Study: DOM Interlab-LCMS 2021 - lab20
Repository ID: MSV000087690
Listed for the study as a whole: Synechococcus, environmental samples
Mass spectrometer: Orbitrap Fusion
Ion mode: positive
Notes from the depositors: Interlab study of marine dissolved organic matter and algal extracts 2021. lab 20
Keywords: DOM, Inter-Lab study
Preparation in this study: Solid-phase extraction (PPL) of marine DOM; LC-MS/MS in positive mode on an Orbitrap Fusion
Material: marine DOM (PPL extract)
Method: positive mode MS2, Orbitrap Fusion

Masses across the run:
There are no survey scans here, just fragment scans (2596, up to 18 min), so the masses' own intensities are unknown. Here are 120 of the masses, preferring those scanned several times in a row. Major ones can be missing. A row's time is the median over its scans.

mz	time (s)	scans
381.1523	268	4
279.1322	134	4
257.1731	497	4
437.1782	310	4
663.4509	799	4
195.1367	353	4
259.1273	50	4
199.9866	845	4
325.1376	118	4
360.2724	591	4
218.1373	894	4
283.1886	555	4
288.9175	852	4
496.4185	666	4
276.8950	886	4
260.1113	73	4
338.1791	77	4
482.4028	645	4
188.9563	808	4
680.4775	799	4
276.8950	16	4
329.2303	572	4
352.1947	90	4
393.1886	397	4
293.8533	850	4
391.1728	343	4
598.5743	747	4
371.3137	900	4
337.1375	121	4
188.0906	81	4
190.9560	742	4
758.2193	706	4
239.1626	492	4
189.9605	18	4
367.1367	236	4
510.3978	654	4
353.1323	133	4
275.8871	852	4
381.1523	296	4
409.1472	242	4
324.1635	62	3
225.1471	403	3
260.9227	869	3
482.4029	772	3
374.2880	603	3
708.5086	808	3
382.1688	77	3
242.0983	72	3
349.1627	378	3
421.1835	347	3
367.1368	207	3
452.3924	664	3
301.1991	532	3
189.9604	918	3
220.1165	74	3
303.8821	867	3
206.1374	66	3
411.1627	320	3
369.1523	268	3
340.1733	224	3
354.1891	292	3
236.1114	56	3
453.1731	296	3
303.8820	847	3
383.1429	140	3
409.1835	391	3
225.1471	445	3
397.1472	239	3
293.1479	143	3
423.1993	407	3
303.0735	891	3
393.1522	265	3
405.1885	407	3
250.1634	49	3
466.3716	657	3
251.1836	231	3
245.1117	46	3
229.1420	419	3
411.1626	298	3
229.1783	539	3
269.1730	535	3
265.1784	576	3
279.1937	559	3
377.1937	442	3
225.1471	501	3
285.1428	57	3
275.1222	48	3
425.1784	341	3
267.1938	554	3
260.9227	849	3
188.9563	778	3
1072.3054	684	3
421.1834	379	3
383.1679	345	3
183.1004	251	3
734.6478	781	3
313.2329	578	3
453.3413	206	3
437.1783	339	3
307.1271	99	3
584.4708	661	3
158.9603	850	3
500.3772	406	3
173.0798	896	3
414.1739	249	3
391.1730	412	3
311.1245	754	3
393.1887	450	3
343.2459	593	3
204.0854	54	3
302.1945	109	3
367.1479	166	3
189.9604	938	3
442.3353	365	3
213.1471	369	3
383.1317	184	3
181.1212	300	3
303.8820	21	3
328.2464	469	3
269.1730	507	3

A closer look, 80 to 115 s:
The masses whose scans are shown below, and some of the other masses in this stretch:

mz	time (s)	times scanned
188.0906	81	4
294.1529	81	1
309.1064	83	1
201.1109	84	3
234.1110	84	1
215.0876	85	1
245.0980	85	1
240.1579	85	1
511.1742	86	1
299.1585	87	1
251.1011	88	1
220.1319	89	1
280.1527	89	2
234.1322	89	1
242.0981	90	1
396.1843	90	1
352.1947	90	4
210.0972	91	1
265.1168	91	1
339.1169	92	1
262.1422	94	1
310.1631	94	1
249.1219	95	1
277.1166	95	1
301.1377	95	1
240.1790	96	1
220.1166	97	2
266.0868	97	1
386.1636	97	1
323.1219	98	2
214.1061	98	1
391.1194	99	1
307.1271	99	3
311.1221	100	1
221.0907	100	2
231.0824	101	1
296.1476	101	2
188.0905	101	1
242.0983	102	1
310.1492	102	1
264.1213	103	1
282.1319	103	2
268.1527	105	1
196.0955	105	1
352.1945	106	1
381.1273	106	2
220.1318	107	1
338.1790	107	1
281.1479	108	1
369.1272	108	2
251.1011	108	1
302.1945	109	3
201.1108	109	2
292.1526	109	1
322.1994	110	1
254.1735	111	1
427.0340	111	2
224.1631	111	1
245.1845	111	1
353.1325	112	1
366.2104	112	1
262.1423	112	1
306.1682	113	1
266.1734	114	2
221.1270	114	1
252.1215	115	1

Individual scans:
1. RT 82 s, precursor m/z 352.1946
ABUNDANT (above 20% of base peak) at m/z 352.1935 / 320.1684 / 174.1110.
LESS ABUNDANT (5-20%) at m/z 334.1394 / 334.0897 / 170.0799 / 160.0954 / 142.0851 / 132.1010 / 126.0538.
The ion is C15H30NO8+.
Peaks:
352.1935: precursor
320.1684: C14H26NO7+ (loss of CH4O)
174.1110: C8H16NO3+ (loss of C7H14O5)
170.0799: C8H12NO3+
160.0954: C7H14NO3+ (loss of C8H16O5)
142.0851: C7H12NO2+
132.1010: C6H14NO2+
126.0538: C6H8NO2+

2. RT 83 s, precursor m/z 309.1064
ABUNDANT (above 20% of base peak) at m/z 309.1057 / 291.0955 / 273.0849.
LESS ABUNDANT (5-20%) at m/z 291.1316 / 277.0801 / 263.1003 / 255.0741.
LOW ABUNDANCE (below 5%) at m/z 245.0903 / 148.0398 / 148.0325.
Ion C14H17N2O6+, likely [M+H]+ of C14H16N2O6; structure open.
Peaks:
309.1057: precursor
291.0955: C14H15N2O5+ (loss of H2O)
277.0801: C13H13N2O5+ (loss of CH4O)
273.0849: C14H13N2O4+ (loss of 2 H2O)
263.1003: C13H15N2O4+ (loss of CH2O2)
255.0741: C14H11N2O3+ (loss of 3 H2O)
245.0903: C13H13N2O3+ (loss of CH2O2 + H2O)

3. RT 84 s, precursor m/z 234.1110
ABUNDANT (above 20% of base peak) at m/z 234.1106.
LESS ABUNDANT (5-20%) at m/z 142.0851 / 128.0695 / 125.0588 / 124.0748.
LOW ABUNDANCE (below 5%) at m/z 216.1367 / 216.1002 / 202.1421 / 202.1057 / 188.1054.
The ion is C13H16NO3+.
Peaks:
234.1106: precursor
216.1002: C13H14NO2+ (loss of H2O)
188.1054: C12H14NO+ (loss of CH2O2)
142.0851: C7H12NO2+ (loss of C6H4O)
128.0695: C6H10NO2+ (loss of C7H6O)
125.0588: C7H9O2+ (loss of C6H7NO)
124.0748: C7H10NO+ (loss of C6H6O2)

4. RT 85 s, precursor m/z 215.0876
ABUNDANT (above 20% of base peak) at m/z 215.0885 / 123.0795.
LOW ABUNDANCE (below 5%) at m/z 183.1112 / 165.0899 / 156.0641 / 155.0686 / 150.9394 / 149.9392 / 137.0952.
Fragments with one fitting formula: 156.0641 C7H10NO3+. Formula candidates: C8H16NaO5+, score 0.12.

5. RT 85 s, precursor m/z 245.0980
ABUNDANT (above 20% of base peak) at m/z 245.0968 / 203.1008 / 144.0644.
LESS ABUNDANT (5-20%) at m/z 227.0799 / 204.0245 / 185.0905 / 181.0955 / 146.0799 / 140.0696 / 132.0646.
Fragments with one fitting formula: 140.0696 C7H10NO2+.

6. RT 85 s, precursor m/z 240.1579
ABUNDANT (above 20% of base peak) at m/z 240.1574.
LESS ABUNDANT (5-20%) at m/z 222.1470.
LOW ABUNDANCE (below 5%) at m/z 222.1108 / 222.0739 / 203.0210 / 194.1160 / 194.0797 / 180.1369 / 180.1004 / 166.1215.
Ion C13H22NO3+, likely [M+H]+ of C13H21NO3; structure open.
Peaks:
240.1574: precursor
222.1470: C13H20NO2+ (loss of H2O)
194.1160: C11H16NO2+ (loss of C2H6O)
180.1369: C11H18NO+ (loss of C2H4O2)
180.1004: C10H14NO2+ (loss of C3H8O)
166.1215: C10H16NO+ (loss of C3H6O2)

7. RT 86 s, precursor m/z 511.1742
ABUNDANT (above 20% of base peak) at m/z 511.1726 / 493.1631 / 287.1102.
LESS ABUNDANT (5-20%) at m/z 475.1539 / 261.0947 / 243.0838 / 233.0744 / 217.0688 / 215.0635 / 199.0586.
Precursor loses H2O to 493.1631.

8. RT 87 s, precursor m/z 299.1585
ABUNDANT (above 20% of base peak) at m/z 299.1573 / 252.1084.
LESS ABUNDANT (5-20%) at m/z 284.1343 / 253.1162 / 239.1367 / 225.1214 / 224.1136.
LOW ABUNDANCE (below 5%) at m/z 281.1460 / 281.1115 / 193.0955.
Ion C14H23N2O5+, likely [M+H]+ of C14H22N2O5; structure open.
Peaks:
299.1573: precursor
284.1343: C13H20N2O5+•
253.1162: C12H17N2O4+ (loss of C2H6O)
252.1084: C12H16N2O4+•
239.1367: C12H19N2O3+ (loss of C2H4O2)
225.1214: C11H17N2O3+ (loss of C3H6O2)
224.1136: C11H16N2O3+•
193.0955: C10H13N2O2+ (loss of C4H10O3)

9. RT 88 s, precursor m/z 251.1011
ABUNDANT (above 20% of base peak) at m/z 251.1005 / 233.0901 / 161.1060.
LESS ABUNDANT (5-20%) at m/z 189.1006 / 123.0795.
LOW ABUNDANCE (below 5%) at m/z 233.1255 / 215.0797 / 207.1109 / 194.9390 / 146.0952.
The ion is C12H15N2O4+.
Peaks:
251.1005: precursor
233.0901: C12H13N2O3+ (loss of H2O)
215.0797: C12H11N2O2+ (loss of 2 H2O)
207.1109: C11H15N2O2+ (loss of CO2)
189.1006: C11H13N2O+ (loss of CH2O3)
161.1060: C10H13N2+ (loss of C2H2O4)
146.0952: C10H12N+ (loss of C2H3NO4)
123.0795: C8H11O+ (loss of C4H4N2O3)

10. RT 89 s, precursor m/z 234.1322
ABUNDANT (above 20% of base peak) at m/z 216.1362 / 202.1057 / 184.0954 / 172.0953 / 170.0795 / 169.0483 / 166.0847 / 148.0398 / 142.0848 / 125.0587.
Tentative composition C10H20NO5+.

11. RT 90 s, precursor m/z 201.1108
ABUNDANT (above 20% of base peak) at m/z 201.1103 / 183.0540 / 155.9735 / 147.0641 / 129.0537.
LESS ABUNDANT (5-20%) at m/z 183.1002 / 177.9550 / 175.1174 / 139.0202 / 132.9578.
The ion is C10H17O4+.
Peaks:
201.1103: precursor
183.1002: C10H15O3+ (loss of H2O)
147.0641: C6H11O4+ (loss of C4H6)
129.0537: C6H9O3+ (loss of C4H8O)

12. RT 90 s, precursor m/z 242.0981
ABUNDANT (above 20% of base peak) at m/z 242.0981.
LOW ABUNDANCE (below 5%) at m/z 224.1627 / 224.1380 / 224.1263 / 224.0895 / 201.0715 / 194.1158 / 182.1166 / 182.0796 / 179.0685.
The ion is C9H17NNaO5+. Another ion of the same compound would help confirm this.

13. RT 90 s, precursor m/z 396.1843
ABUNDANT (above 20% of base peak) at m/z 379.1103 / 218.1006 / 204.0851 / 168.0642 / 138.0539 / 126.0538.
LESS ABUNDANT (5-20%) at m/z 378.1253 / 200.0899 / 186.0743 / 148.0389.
Ion C16H30NO10+, likely [M+H]+ of C16H29NO10; structure open. Likely class: Organooxygen compounds.
Peaks:
218.1006: C9H16NO5+ (loss of C7H14O5)
204.0851: C8H14NO5+ (loss of C8H16O5)
200.0899: C9H14NO4+ (loss of C7H16O6)
186.0743: C8H12NO4+
168.0642: C8H10NO3+
148.0389: C8H6NO2+
138.0539: C7H8NO2+
126.0538: C6H8NO2+

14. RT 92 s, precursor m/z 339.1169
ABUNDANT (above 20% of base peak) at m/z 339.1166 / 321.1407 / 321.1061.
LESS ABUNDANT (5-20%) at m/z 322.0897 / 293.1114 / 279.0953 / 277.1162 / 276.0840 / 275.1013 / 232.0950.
Ion C15H19N2O7+, likely [M+H]+ of C15H18N2O7; structure open.
Peaks:
339.1166: precursor
322.0897: C15H16NO7+ (loss of NH3)
321.1061: C15H17N2O6+ (loss of H2O)
293.1114: C14H17N2O5+ (loss of CH2O2)
279.0953: C13H15N2O5+ (loss of C2H4O2)
277.1162: C14H17N2O4+ (loss of CH2O3)
276.0840: C14H14NO5+ (loss of CH5NO2)
275.1013: C14H15N2O4+ (loss of CH2O2 + H2O)
232.0950: C13H14NO3+ (loss of C2H5NO4)

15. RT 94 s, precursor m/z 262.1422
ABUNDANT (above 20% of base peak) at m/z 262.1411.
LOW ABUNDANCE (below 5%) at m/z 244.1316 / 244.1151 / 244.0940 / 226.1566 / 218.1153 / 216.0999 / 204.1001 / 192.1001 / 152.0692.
Ion C15H20NO3+, likely [M+H]+ of C15H19NO3; structure open.
Peaks:
262.1411: precursor
244.1316: C15H18NO2+ (loss of H2O)
218.1153: C13H16NO2+ (loss of C2H4O)
216.0999: C13H14NO2+ (loss of C2H6O)
204.1001: C12H14NO2+ (loss of C3H6O)
192.1001: C11H14NO2+ (loss of C4H6O)
152.0692: C8H10NO2+ (loss of C7H10O)
Possible structures for C15H19NO3 [M+H]+ (probability):
CC1=C2C3OC(=O)C(C)C3CCC2(C)C=CC1=NO (15%)
none of these (85%)

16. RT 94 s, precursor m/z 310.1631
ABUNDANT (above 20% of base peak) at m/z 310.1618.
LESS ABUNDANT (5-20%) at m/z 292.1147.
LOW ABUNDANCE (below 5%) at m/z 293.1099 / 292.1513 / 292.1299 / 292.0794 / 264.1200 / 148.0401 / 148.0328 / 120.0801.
Tentative composition C16H24NO5+.

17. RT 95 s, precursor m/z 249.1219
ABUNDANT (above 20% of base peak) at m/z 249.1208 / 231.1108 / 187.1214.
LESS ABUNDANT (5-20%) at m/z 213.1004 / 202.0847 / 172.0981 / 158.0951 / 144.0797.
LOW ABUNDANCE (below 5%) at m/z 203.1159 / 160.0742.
Ion C13H17N2O3+, likely [M+H]+ of C13H16N2O3; structure open.
Peaks:
249.1208: precursor
231.1108: C13H15N2O2+ (loss of H2O)
213.1004: C13H13N2O+ (loss of 2 H2O)
203.1159: C12H15N2O+ (loss of CH2O2)
202.0847: C12H12NO2+ (loss of CH5NO)
187.1214: C12H15N2+ (loss of CH2O3)
172.0981: C11H12N2+•
160.0742: C10H10NO+ (loss of C3H7NO2)
158.0951: C11H12N+ (loss of C2H5NO3)
144.0797: C10H10N+ (loss of C3H7NO3)

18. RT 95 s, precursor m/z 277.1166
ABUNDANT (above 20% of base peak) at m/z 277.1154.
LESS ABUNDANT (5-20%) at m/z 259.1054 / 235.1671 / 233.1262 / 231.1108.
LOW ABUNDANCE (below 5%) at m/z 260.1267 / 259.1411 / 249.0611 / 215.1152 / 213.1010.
The ion is C14H17N2O4+.
Peaks:
277.1154: precursor
259.1054: C14H15N2O3+ (loss of H2O)
233.1262: C13H17N2O2+ (loss of CO2)
231.1108: C13H15N2O2+ (loss of CH2O2)
213.1010: C13H13N2O+ (loss of CH2O2 + H2O)

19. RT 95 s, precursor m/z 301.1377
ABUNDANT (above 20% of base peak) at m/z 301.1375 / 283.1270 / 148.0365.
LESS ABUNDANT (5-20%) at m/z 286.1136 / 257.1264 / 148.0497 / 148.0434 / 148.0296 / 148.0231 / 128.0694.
Tentative composition C13H21N2O6+.
Peaks:
301.1375: precursor
286.1136: C12H18N2O6+•
283.1270: C13H19N2O5+ (loss of H2O)
148.0497: C9H8O2+•
148.0231: C4H6NO5+ (loss of C9H15NO)
128.0694: C6H10NO2+ (loss of C7H11NO4)
Possible structures for C13H20N2O6 [M+H]+ (probability):
Actinobolin, CC(N)C(=O)NC1C(C)OC(=O)C2=C(O)CC(O)C(O)C21 (31%)
none of these (69%)

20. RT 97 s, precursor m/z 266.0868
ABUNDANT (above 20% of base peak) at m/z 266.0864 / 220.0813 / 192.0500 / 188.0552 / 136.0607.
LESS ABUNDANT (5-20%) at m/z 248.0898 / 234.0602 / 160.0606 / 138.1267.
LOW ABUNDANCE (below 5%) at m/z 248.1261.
Ion C10H12N5O4+, likely [M+H]+ of C10H11N5O4; structure open.
Peaks:
266.0864: precursor
234.0602: C9H8N5O3+ (loss of CH4O)
220.0813: C9H10N5O2+ (loss of CH2O2)
192.0500: C7H6N5O2+ (loss of C3H6O2)
188.0552: C8H6N5O+ (loss of C2H6O3)
160.0606: C7H6N5+ (loss of C3H6O4)
136.0607: C5H6N5+ (loss of C5H6O4)
Possible structures for C10H11N5O4 [M+H]+ (probability):
COC(=O)CC(Nc1ncnc2nc[nH]c12)C(=O)O (in silico) (10%)
2-(7H-purin-6-ylamino)pentanedioic acid, O=C(O)CCC(Nc1ncnc2nc[nH]c12)C(=O)O (4%)
none of these (86%)

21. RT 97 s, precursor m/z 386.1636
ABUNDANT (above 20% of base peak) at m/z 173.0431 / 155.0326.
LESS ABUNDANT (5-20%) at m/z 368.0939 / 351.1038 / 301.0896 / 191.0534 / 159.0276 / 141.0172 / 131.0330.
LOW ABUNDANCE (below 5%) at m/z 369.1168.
Ion C14H28NO11+, likely [M+NH4]+ of C14H24O11; structure open. Likely class: Organooxygen compounds.
Peaks:
301.0896: C13H17O8+
191.0534: C7H11O6+ (loss of C7H17NO5)
173.0431: C7H9O5+
159.0276: C6H7O5+
155.0326: C7H7O4+
141.0172: C6H5O4+
131.0330: C5H7O4+

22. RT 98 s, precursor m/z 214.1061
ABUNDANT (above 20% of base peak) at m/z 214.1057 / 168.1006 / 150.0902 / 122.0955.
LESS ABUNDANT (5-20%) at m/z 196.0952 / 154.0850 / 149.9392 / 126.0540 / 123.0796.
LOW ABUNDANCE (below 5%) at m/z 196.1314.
kainic acid, C10H15NO4, [M+H]+, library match (level 2). SMILES C1(CC(=O)O)C(C(=C)C)CNC1C(=O)O A positional isomer or stereoisomer could give the same spectrum.
Peaks:
214.1057: precursor
196.0952: C10H14NO3+ (loss of H2O)
168.1006: C9H14NO2+ (loss of CH2O2)
154.0850: C8H12NO2+ from *C1C(C(=C)C)CNC1C(=O)O
150.0902: C9H12NO+ (loss of CH2O2 + H2O)
126.0540: C6H8NO2+ (loss of C4H8O2)
123.0796: C8H11O+ (loss of C2H5NO3)
122.0955: C8H12N+ (loss of C2H4O4)

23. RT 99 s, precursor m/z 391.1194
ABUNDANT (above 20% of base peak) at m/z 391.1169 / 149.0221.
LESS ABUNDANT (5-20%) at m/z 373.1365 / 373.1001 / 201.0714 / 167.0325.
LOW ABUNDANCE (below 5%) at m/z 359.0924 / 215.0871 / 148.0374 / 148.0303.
Elutes with scan 21, and the two masses fit one molecule, C14H24O11, as [M+NH4]+ there and [M+Na]+ here. The ion is then C14H24NaO11+.
Peaks:
391.1169: precursor
201.0714: C7H14NaO5+ (loss of C7H10O6)
167.0325: C8H7O4+
149.0221: C8H5O3+

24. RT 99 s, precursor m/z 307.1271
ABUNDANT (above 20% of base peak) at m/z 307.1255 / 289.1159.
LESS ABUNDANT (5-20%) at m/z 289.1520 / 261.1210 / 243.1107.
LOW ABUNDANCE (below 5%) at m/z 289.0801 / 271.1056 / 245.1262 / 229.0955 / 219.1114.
The ion is C15H19N2O5+.
Peaks:
307.1255: precursor
289.1159: C15H17N2O4+ (loss of H2O)
271.1056: C15H15N2O3+ (loss of 2 H2O)
261.1210: C14H17N2O3+ (loss of CH2O2)
245.1262: C14H17N2O2+ (loss of CH2O3)
243.1107: C14H15N2O2+ (loss of CH2O2 + H2O)
229.0955: C13H13N2O2+ (loss of C2H6O3)
219.1114: C12H15N2O2+ (loss of C3H4O3)

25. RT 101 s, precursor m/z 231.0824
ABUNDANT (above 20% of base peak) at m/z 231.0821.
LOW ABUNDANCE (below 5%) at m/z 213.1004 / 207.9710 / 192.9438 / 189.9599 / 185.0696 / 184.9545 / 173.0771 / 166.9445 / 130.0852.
Not annotated.

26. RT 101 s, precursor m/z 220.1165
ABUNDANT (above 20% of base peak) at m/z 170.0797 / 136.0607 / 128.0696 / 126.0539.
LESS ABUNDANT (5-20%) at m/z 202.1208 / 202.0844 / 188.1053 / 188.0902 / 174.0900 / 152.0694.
Ion C9H18NO5+, likely [M+H]+ of C9H17NO5; structure open.
Peaks:
188.0902: C8H14NO4+ (loss of CH4O)
170.0797: C8H12NO3+
152.0694: C8H10NO2+
128.0696: C6H10NO2+ (loss of C3H8O3)
126.0539: C6H8NO2+

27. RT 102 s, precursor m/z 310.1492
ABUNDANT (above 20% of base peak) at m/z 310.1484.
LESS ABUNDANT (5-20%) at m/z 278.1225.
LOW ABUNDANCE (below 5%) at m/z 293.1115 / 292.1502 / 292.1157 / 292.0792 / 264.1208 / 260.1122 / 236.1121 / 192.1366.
Reads as metal adduct ion.

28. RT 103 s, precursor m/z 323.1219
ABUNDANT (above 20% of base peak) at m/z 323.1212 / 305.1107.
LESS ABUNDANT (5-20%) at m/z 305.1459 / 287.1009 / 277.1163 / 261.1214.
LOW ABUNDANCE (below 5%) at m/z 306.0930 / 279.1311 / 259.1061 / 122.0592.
The ion is C15H19N2O6+.
Peaks:
323.1212: precursor
305.1107: C15H17N2O5+ (loss of H2O)
287.1009: C15H15N2O4+ (loss of 2 H2O)
279.1311: C14H19N2O4+ (loss of CO2)
277.1163: C14H17N2O4+ (loss of CH2O2)
261.1214: C14H17N2O3+ (loss of CH2O3)
259.1061: C14H15N2O3+ (loss of CH2O2 + H2O)
122.0592: C7H8NO+

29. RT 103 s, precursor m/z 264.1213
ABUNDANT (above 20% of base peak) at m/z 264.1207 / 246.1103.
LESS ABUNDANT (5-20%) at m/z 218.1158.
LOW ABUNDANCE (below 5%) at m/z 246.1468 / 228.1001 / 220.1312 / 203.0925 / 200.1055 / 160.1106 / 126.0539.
The ion is C14H18NO4+.
Peaks:
264.1207: precursor
246.1103: C14H16NO3+ (loss of H2O)
228.1001: C14H14NO2+ (loss of 2 H2O)
220.1312: C13H18NO2+ (loss of CO2)
218.1158: C13H16NO2+ (loss of CH2O2)
203.0925: C12H13NO2+•
200.1055: C13H14NO+ (loss of CH2O2 + H2O)
160.1106: C11H14N+ (loss of C3H4O4)
126.0539: C6H8NO2+ (loss of C8H10O2)

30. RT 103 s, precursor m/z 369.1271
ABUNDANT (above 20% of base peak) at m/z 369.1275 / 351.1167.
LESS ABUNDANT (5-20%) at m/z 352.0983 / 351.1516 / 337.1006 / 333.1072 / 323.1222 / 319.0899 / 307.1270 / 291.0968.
Ion C16H21N2O8+, likely [M+H]+ of C16H20N2O8; structure open.
Peaks:
369.1275: precursor
351.1167: C16H19N2O7+ (loss of H2O)
337.1006: C15H17N2O7+ (loss of CH4O)
323.1222: C15H19N2O6+ (loss of CH2O2)
319.0899: C15H15N2O6+
307.1270: C15H19N2O5+ (loss of CH2O3)

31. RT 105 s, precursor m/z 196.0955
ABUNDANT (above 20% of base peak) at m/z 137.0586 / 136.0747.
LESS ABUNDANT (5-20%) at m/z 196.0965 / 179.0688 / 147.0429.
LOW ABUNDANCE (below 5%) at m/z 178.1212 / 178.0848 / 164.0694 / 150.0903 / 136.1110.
[M+H]+, C10H13NO3, COC(=O)C(N)Cc1ccc(O)cc1, Tyrosine methyl ester [level 2].
Peaks:
196.0965: precursor
179.0688: C10H11O3+ (loss of NH3)
147.0429: C9H7O2+
137.0586: C8H9O2+ (loss of C2H5NO)
136.0747: C8H10NO+ tyrosine immonium

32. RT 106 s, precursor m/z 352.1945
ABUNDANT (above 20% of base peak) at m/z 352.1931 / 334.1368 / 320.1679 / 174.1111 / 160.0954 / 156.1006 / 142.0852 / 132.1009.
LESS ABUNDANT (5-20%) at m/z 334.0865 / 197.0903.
Tentative composition C15H30NO8+.
Peaks:
352.1931: precursor
320.1679: C14H26NO7+ (loss of CH4O)
174.1111: C8H16NO3+ (loss of C7H14O5)
160.0954: C7H14NO3+ (loss of C8H16O5)
156.1006: C8H14NO2+ (loss of C7H16O6)
142.0852: C7H12NO2+
132.1009: C6H14NO2+

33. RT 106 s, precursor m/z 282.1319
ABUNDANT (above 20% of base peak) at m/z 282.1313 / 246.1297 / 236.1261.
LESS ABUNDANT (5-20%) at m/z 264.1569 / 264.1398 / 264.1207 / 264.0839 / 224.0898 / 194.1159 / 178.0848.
Ion C14H20NO5+, likely [M+H]+ of C14H19NO5; structure open.
Peaks:
282.1313: precursor
264.1207: C14H18NO4+ (loss of H2O)
236.1261: C13H18NO3+ (loss of CH2O2)
224.0898: C11H14NO4+ (loss of C3H6O)
194.1159: C11H16NO2+ (loss of C3H4O3)
178.0848: C10H12NO2+ (loss of C4H8O3)

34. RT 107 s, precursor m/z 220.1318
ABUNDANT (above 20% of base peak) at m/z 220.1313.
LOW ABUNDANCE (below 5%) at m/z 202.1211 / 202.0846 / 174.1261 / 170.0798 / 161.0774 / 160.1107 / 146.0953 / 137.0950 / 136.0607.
The ion is C13H18NO2+.
Peaks:
220.1313: precursor
202.1211: C13H16NO+ (loss of H2O)
174.1261: C12H16N+ (loss of CH2O2)
160.1107: C11H14N+ (loss of C2H4O2)
146.0953: C10H12N+ (loss of C3H6O2)
137.0950: C9H13O+ (loss of C4H5NO)
Possible structures for C13H17NO2 [M+H]+ (probability):
alminoprofen, C=C(C)CNc1ccc(C(C)C(=O)O)cc1 (24%)
none of these (76%)

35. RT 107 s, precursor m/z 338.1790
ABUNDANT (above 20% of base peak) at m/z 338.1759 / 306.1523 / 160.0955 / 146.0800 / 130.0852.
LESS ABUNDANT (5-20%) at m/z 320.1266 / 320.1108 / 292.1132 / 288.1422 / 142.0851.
Ion C14H28NO8+, likely [M+H]+ of C14H27NO8; structure open. Likely class: Organooxygen compounds.
Peaks:
338.1759: precursor
306.1523: C13H24NO7+ (loss of CH4O)
288.1422: C13H22NO6+
160.0955: C7H14NO3+ (loss of C7H14O5)
146.0800: C6H12NO3+ (loss of C8H16O5)
142.0851: C7H12NO2+ (loss of C7H16O6)
130.0852: C6H12NO2+

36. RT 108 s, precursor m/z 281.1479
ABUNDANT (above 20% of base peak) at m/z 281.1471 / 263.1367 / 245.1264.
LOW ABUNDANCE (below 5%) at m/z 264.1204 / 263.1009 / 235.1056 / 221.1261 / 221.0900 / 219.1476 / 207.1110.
The ion is C14H21N2O4+.
Peaks:
281.1471: precursor
263.1367: C14H19N2O3+ (loss of H2O)
245.1264: C14H17N2O2+ (loss of 2 H2O)
221.1261: C12H17N2O2+ (loss of C2H4O2)
Possible structures for C14H20N2O4 [M+H]+ (probability):
NCCCC(NC(Cc1ccccc1)C(=O)O)C(=O)O (16%)
2,5-bis(propylamino)terephthalic acid, CCCNc1cc(C(=O)O)c(NCCC)cc1C(=O)O (9%)
none of these (75%)

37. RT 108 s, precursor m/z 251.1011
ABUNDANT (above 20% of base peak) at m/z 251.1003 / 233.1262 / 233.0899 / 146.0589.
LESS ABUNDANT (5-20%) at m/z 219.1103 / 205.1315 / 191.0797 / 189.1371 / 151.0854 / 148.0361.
The ion is C12H15N2O4+. A better scan would help confirm this.
Peaks:
251.1003: precursor
233.0899: C12H13N2O3+ (loss of H2O)
191.0797: C10H11N2O2+ (loss of C2H4O2)
151.0854: C8H11N2O+ (loss of C4H4O3)
146.0589: C9H8NO+ (loss of C3H7NO3)

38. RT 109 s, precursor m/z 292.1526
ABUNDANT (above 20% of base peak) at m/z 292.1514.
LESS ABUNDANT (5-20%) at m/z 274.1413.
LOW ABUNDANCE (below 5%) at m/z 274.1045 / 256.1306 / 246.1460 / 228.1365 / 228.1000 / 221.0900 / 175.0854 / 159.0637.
Ion C16H22NO4+, likely [M+H]+ of C16H21NO4; structure open.
Peaks:
292.1514: precursor
274.1413: C16H20NO3+ (loss of H2O)
256.1306: C16H18NO2+ (loss of 2 H2O)
246.1460: C15H20NO2+ (loss of CH2O2)
228.1365: C15H18NO+ (loss of CH2O2 + H2O)
228.1000: C14H14NO2+
159.0637: C7H11O4+ (loss of C9H11N)
Possible structures for C16H21NO4 [M+H]+ (probability):
O=C1CC2CC3C(=O)C4(O)N5CCCC13C4(C2)C(O)CC5 (19%)
O=C1C=C2C(O)(CCCN3CCC4=CCC(O)CC423)CO1 (7%)
none of these (74%)

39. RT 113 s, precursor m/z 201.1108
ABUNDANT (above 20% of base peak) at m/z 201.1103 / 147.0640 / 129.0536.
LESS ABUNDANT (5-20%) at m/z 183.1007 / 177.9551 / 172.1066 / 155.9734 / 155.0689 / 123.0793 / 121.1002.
The ion is C10H17O4+.
Peaks:
201.1103: precursor
183.1007: C10H15O3+ (loss of H2O)
155.0689: C8H11O3+ (loss of C2H6O)
147.0640: C6H11O4+ (loss of C4H6)
129.0536: C6H9O3+ (loss of C4H8O)
123.0793: C8H11O+ (loss of C2H6O3)
121.1002: C9H13+ (loss of CH4O4)

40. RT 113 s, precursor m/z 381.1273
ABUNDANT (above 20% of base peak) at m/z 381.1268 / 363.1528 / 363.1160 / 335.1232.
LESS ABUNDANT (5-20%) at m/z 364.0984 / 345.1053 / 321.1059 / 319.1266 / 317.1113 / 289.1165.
Reads as metal adduct ion.

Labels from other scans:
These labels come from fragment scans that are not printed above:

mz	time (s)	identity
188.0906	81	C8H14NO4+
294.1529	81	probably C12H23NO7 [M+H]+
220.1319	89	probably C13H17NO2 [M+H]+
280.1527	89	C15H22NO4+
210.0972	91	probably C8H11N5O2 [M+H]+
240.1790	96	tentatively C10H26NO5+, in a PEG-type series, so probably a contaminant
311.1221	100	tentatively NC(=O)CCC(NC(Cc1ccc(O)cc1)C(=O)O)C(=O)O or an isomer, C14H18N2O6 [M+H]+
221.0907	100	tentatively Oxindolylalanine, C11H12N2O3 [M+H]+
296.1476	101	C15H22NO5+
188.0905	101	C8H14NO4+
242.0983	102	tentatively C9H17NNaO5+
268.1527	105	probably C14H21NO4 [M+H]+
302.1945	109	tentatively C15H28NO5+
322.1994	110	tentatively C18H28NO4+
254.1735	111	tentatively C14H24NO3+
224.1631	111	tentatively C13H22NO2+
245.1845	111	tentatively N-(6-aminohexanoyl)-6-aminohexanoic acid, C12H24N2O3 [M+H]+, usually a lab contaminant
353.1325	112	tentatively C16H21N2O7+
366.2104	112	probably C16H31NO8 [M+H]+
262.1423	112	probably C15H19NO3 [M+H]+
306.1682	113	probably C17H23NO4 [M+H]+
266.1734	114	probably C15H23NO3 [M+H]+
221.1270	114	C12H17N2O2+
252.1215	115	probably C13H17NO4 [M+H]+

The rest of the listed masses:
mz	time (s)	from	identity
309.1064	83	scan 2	probably C14H16N2O6 [M+H]+
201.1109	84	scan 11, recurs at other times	C10H17O4+ (perhaps background, or a peak's tail)
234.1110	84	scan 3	C13H16NO3+
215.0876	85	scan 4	not assigned
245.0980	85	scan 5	not assigned
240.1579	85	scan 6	probably C13H21NO3 [M+H]+
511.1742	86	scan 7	not assigned
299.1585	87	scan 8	probably C14H22N2O5 [M+H]+
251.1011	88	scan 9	C12H15N2O4+
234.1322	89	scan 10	tentatively C10H20NO5+
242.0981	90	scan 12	probably C9H17NNaO5+
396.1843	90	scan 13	probably C16H29NO10 [M+H]+
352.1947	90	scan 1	C15H30NO8+
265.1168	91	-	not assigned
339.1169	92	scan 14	probably C15H18N2O7 [M+H]+
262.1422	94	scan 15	probably C15H19NO3 [M+H]+
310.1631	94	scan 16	tentatively C16H24NO5+
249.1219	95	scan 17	probably C13H16N2O3 [M+H]+
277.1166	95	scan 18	C14H17N2O4+
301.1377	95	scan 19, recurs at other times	tentatively C13H21N2O6+ (perhaps background, or a peak's tail)
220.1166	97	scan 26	probably C9H17NO5 [M+H]+
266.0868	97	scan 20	probably C10H11N5O4 [M+H]+
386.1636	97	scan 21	probably C14H24O11 [M+NH4]+
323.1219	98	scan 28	C15H19N2O6+
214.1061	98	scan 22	putatively kainic acid, C10H15NO4 [M+H]+
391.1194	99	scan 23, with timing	probably [M+Na]+ of the molecule that gives 386.1636 (C14H24O11)
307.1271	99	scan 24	C15H19N2O5+
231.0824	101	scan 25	not assigned
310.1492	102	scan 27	probably a metal adduct ion
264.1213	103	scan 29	C14H18NO4+
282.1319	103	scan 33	probably C14H19NO5 [M+H]+
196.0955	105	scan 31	putatively Tyrosine methyl ester, C10H13NO3 [M+H]+
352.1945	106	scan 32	tentatively C15H30NO8+
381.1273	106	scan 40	probably a metal adduct ion
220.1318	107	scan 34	C13H18NO2+
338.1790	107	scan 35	probably C14H27NO8 [M+H]+
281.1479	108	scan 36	C14H21N2O4+
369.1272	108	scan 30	probably C16H20N2O8 [M+H]+
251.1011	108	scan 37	probably C12H15N2O4+
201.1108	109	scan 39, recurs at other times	C10H17O4+ (perhaps background, or a peak's tail)
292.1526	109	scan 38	probably C16H21NO4 [M+H]+
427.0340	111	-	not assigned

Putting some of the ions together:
- At 97 s, 2 masses probably come from one molecule, C14H24O11: 386.1636 [M+NH4]+ and 391.1194 [M+Na]+.